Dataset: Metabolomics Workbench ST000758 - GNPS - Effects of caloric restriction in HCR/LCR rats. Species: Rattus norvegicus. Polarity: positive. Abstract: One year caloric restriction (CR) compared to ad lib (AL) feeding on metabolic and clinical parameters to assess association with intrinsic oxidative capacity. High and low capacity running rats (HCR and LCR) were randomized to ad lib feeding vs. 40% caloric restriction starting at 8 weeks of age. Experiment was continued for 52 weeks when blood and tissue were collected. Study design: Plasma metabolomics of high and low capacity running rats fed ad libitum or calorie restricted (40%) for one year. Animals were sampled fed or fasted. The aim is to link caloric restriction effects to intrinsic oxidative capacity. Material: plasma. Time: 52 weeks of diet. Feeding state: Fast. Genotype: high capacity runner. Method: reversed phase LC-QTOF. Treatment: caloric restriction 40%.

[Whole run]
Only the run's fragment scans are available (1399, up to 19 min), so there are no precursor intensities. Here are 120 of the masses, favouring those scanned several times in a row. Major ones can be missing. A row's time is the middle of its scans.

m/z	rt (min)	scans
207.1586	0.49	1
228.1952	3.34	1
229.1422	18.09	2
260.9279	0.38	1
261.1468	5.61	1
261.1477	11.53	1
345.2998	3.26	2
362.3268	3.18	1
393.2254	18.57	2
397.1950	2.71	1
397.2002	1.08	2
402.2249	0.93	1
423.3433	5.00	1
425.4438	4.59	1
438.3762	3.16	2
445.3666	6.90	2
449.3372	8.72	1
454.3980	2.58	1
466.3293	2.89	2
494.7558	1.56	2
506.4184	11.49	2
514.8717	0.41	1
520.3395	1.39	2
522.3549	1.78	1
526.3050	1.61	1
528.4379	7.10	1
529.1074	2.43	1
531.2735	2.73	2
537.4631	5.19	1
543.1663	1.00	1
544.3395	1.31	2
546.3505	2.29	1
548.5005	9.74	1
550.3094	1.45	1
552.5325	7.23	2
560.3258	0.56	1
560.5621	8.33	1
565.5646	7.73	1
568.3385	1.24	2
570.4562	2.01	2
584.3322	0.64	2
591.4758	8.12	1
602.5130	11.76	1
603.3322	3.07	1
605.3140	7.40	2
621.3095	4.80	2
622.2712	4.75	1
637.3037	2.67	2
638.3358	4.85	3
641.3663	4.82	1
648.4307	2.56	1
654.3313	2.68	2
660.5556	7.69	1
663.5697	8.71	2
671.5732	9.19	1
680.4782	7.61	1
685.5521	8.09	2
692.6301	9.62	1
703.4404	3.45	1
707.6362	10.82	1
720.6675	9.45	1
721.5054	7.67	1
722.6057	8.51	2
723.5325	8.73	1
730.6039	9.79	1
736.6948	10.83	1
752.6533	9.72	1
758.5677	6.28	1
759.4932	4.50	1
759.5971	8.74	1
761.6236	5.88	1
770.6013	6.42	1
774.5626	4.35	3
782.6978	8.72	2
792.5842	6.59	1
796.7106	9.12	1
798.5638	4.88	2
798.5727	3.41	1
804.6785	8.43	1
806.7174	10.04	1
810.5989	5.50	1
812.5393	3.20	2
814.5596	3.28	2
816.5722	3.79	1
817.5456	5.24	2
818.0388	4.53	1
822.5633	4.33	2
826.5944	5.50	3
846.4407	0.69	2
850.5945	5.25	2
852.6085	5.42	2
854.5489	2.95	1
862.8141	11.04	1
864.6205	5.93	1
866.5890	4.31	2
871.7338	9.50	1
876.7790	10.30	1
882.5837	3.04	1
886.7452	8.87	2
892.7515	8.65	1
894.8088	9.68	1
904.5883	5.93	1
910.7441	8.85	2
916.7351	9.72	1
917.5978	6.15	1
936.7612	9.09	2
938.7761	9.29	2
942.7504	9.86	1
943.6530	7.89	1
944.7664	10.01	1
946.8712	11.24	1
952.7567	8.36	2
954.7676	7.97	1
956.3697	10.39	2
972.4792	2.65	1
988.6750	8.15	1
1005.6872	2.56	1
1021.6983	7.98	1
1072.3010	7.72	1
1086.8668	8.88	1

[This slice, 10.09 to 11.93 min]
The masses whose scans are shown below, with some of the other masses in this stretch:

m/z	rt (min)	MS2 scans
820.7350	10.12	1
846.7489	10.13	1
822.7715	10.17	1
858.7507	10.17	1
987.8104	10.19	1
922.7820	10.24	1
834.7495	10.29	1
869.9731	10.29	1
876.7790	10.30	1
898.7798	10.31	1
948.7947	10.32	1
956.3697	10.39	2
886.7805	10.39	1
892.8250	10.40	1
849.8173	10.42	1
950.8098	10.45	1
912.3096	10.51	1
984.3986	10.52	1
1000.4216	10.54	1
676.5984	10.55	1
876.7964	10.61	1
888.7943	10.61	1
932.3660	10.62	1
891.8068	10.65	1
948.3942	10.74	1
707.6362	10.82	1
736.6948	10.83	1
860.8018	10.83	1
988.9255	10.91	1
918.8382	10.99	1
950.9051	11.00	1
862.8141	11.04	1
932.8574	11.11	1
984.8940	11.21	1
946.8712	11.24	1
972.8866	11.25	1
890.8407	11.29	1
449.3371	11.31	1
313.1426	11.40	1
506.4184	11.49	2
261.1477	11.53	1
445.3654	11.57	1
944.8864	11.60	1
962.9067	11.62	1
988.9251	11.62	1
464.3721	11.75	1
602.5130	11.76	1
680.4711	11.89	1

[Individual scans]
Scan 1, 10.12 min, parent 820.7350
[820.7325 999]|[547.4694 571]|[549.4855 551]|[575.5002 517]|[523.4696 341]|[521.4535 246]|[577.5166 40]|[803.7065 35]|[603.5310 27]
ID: Lipid: TG 48:2 (C51H94O6, [M+NH4]+).
Fragment ions: m/z 521.4535 C33H61O4+; m/z 523.4696 C33H63O4+; m/z 547.4694 C35H63O4+; m/z 549.4855 C35H65O4+; m/z 575.5002 C37H67O4+; m/z 577.5166 C37H69O4+; m/z 603.5310 C39H71O4+; m/z 820.7325 C51H98NO6+ precursor

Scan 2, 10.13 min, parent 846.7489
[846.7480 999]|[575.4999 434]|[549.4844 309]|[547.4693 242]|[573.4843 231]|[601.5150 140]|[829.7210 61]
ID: Lipid: TG 50:3 (C53H96O6, [M+NH4]+).
Fragment ions: m/z 547.4693 C35H63O4+; m/z 549.4844 C35H65O4+; m/z 573.4843 C37H65O4+; m/z 575.4999 C37H67O4+; m/z 601.5150 C39H69O4+; m/z 846.7480 C53H100NO6+ precursor

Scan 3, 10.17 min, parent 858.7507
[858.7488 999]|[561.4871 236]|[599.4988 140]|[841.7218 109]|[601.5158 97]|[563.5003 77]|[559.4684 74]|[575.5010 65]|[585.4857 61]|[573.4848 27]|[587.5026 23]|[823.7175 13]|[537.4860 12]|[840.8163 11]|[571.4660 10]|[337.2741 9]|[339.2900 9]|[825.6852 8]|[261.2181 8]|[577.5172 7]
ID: Composition C54H100NO6+; not identified further. Estimated probability 1.00. Likely class: Glycerolipids.
Fragment ions: m/z 537.4860 C34H65O4+; m/z 559.4684 C36H63O4+; m/z 561.4871 C36H65O4+; m/z 563.5003 C36H67O4+; m/z 573.4848 C37H65O4+; m/z 575.5010 C37H67O4+; m/z 585.4857 C38H65O4+; m/z 587.5026 C38H67O4+; m/z 601.5158 C39H69O4+; m/z 823.7175 C54H95O5+ loss of H2O + NH3; m/z 858.7488 C54H100NO6+ precursor

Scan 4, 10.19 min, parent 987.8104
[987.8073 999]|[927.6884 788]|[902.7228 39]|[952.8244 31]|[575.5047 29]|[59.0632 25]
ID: Tentative composition C63H107N2O6+. Another ion of the same compound would help confirm this.

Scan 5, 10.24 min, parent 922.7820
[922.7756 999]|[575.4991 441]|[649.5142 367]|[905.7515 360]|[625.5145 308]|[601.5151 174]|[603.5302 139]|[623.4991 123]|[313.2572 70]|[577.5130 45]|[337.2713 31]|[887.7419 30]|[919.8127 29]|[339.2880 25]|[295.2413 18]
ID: Precursor ion composition C59H104NO6+; no structure assigned.
Fragment ions: m/z 295.2413 C22H31+; m/z 339.2880 C21H39O3+; m/z 601.5151 C39H69O4+; m/z 623.4991 C41H67O4+

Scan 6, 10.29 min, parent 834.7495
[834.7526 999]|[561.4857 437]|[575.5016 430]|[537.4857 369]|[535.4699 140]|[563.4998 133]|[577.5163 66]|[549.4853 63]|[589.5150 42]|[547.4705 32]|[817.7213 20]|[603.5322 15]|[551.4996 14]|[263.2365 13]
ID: Lipid: TG 49:2 (C52H96O6, [M+NH4]+).
Fragment ions: m/z 535.4699 C34H63O4+; m/z 537.4857 C34H65O4+; m/z 547.4705 C35H63O4+; m/z 549.4853 C35H65O4+; m/z 561.4857 C36H65O4+; m/z 563.4998 C36H67O4+; m/z 575.5016 C37H67O4+; m/z 577.5163 C37H69O4+; m/z 589.5150 C38H69O4+; m/z 834.7526 C52H100NO6+ precursor

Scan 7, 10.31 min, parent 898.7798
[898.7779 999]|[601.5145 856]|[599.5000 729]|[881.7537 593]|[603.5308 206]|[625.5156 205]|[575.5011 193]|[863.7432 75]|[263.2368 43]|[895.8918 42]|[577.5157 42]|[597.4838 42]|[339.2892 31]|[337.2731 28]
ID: Lipid: TG 54:5 (C57H100O6, [M+NH4]+).
Fragment ions: m/z 263.2368 C18H31O+; m/z 575.5011 C37H67O4+; m/z 577.5157 C37H69O4+; m/z 597.4838 C39H65O4+; m/z 599.5000 C39H67O4+; m/z 603.5308 C39H71O4+; m/z 625.5156 C41H69O4+; m/z 863.7432 C57H99O5+ loss of H2O + NH3; m/z 881.7537 C57H101O6+ loss of NH3; m/z 898.7779 C57H104NO6+ precursor

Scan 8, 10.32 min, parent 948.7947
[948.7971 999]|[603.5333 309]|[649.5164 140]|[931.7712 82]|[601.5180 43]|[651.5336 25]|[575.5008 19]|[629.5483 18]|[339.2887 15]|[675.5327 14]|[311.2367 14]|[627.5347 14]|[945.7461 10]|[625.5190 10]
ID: triacylglycerol; TG 58:8; C61H102O6; [M+NH4]+.
Fragment ions: m/z 311.2367 C22H31O+; m/z 339.2887 C21H39O3+; m/z 575.5008 C37H67O4+; m/z 601.5180 C39H69O4+; m/z 603.5333 C39H71O4+; m/z 627.5347 C41H71O4+; m/z 629.5483 C41H73O4+; m/z 649.5164 C43H69O4+; m/z 651.5336 C43H71O4+; m/z 675.5327 C45H71O4+; m/z 931.7712 C61H103O6+ loss of NH3; m/z 948.7971 C61H106NO6+ precursor

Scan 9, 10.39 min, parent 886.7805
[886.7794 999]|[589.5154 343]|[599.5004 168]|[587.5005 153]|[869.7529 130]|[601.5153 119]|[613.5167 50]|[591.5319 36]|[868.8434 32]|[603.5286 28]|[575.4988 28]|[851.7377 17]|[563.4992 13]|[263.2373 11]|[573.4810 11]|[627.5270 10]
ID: Composition C56H104NO6+; not identified further. Estimated probability 1.00. Likely class: Glycerolipids.
Fragment ions: m/z 587.5005 C38H67O4+; m/z 589.5154 C38H69O4+; m/z 591.5319 C38H71O4+; m/z 599.5004 C39H67O4+; m/z 601.5153 C39H69O4+; m/z 613.5167 C40H69O4+; m/z 886.7794 C56H104NO6+ precursor

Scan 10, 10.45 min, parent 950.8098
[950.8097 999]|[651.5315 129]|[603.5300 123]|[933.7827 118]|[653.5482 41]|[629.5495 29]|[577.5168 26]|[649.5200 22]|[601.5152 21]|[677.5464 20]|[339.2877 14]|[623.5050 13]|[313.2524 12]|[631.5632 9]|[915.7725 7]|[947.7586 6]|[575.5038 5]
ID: Composition C61H108NO6+; not identified further. Estimated probability 1.00. Likely class: Glycerolipids.
Fragment ions: m/z 313.2524 C22H33O+; m/z 339.2877 C21H39O3+; m/z 575.5038 C37H67O4+; m/z 577.5168 C37H69O4+; m/z 601.5152 C39H69O4+; m/z 623.5050 C41H67O4+; m/z 629.5495 C41H73O4+; m/z 631.5632 C41H75O4+; m/z 649.5200 C43H69O4+; m/z 651.5315 C43H71O4+; m/z 653.5482 C43H73O4+; m/z 677.5464 C45H73O4+; m/z 950.8097 C61H108NO6+ precursor

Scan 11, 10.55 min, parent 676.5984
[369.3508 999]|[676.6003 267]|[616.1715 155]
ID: cholesteryl ester; CE 19:4; C46H74O2; [M+NH4]+.
Fragment ions: m/z 369.3508 C27H45+; m/z 676.6003 C46H78NO2+ precursor

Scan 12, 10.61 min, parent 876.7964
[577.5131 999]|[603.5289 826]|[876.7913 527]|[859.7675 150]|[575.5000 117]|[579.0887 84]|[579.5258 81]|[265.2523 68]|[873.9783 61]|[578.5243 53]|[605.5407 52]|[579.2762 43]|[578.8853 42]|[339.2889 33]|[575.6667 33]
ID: Level 4: C55H106NO6+.
Fragment ions: m/z 265.2523 C18H33O+; m/z 575.5000 C37H67O4+

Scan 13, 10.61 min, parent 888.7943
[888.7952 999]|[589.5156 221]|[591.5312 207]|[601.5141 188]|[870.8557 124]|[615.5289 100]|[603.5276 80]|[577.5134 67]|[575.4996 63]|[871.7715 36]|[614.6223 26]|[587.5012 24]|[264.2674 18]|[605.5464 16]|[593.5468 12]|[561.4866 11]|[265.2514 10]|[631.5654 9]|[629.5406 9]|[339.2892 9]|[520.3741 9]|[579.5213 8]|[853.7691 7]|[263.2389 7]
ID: Composition C56H106NO6+; not identified further. Estimated probability 1.00. Likely class: Glycerolipids.
Fragment ions: m/z 264.2674 C18H34N+; m/z 265.2514 C18H33O+; m/z 339.2892 C21H39O3+; m/z 561.4866 C36H65O4+; m/z 575.4996 C37H67O4+; m/z 587.5012 C38H67O4+; m/z 589.5156 C38H69O4+; m/z 591.5312 C38H71O4+; m/z 593.5468 C38H73O4+; m/z 605.5464 C39H73O4+; m/z 614.6223 C42H80NO+; m/z 631.5654 C41H75O4+; m/z 871.7715 C56H103O6+ loss of NH3; m/z 888.7952 C56H106NO6+ precursor

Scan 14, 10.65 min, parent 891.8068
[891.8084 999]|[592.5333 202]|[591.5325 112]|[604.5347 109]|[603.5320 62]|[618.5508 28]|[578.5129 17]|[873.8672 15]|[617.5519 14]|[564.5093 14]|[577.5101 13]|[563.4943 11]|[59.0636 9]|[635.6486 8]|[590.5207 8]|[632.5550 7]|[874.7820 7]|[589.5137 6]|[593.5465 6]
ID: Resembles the [M+NH4]+ spectrum of TG 51:2 (m/z 862.7858); the precursor differs by +CH3N. So [M+NH4]+ of C55H103NO6. Treat the relationship as a lead only.
Fragment ions: m/z 589.5137 C33H69N2O6+; m/z 590.5207 C37H68NO4+; m/z 592.5333 C37H70NO4+; m/z 604.5347 C38H70NO4+; m/z 618.5508 C39H72NO4+; m/z 874.7820 C55H104NO6+ loss of NH3; m/z 891.8084 C55H107N2O6+ precursor

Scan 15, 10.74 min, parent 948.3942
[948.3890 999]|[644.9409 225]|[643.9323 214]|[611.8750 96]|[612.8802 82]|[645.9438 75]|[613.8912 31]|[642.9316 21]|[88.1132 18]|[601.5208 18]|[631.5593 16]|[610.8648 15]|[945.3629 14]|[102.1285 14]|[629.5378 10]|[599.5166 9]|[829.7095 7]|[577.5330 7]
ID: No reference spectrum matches. Formula: undetermined. By mass alone: 102.1285 C6H16N+, 88.1132 C5H14N+.

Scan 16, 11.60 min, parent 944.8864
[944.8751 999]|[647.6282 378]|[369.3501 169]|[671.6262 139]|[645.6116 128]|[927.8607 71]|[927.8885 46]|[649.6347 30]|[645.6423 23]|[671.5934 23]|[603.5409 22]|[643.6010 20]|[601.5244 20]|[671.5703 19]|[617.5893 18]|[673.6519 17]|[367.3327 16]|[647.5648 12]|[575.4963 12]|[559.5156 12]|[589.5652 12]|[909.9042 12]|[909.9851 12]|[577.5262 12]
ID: Tentative composition C61H118NO5+. A better scan would help confirm this. Estimated probability 0.71.
Fragment ions: m/z 369.3501 C27H45+; m/z 603.5409 C39H71O4+; m/z 617.5893 C41H77O3+; m/z 643.6010 C43H79O3+; m/z 673.6519 C45H85O3+

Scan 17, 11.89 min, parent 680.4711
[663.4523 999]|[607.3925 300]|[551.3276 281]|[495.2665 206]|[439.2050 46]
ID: Likely Tris(2,4-di-tert-butylphenyl)phosphate, CC(C)(C)c1ccc(OP(=O)(Oc2ccc(C(C)(C)C)cc2C(C)(C)C)Oc2ccc(C(C)(C)C)cc2C(C)(C)C)c(C(C)(C)C)c1 or a close isomer (C42H63O4P, [M+NH4]+). Estimated probability 0.78. Likely class: Organic phosphoric acids and derivatives.
Structure candidates for C42H63O4P [M+NH4]+, most likely first: 36% Tris(2,4-di-tert-butylphenyl)phosphate, CC(C)(C)c1ccc(OP(=O)(Oc2ccc(C(C)(C)C)cc2C(C)(C)C)Oc2ccc(C(C)(C)C)cc2C(C)(C)C)c(C(C)(C)C)c1; 4% tris(3,5-ditert-butylphenyl) phosphate, CC(C)(C)c1cc(OP(=O)(Oc2cc(C(C)(C)C)cc(C(C)(C)C)c2)Oc2cc(C(C)(C)C)cc(C(C)(C)C)c2)cc(C(C)(C)C)c1; 60% other
Fragment ions: m/z 439.2050 C26H32O4P+; m/z 495.2665 C30H40O4P+; m/z 551.3276 C34H48O4P+; m/z 607.3925 C38H56O4P+ loss of C4H11N; m/z 663.4523 C42H64O4P+ loss of NH3

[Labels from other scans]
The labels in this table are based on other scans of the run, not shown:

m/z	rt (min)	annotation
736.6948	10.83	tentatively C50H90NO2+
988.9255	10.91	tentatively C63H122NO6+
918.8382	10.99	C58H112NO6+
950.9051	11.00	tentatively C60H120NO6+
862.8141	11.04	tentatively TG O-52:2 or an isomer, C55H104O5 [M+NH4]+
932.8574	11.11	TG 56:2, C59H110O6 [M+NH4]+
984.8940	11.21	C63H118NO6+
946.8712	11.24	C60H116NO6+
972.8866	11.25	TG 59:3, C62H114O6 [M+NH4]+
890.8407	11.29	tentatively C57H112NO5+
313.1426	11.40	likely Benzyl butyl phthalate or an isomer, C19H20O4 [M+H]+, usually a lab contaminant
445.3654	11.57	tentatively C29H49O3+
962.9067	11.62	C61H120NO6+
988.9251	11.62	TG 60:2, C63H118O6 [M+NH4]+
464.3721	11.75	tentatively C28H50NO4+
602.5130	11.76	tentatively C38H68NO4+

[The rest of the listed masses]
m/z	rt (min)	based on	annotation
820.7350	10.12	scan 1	TG 48:2, C51H94O6 [M+NH4]+
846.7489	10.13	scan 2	TG 50:3, C53H96O6 [M+NH4]+
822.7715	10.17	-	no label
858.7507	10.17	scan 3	C54H100NO6+
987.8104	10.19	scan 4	tentatively C63H107N2O6+
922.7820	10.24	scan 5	C59H104NO6+
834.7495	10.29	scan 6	TG 49:2, C52H96O6 [M+NH4]+
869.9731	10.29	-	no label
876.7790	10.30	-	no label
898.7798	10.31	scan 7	TG 54:5, C57H100O6 [M+NH4]+
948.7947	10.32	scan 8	TG 58:8, C61H102O6 [M+NH4]+
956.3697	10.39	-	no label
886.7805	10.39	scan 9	C56H104NO6+
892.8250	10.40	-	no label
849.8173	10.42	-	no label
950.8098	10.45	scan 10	C61H108NO6+
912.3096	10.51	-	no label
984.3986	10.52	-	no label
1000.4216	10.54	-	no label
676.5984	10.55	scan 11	CE 19:4, C46H74O2 [M+NH4]+
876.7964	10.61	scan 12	C55H106NO6+
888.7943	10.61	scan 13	C56H106NO6+
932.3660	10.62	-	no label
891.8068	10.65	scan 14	probably C55H103NO6 [M+NH4]+
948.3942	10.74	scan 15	no label
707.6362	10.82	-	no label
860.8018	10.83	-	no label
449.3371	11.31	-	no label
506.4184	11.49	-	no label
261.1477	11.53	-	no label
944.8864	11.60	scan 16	tentatively C61H118NO5+
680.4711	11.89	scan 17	likely Tris(2,4-di-tert-butylphenyl)phosphate or an isomer, C42H63O4P [M+NH4]+, usually a lab contaminant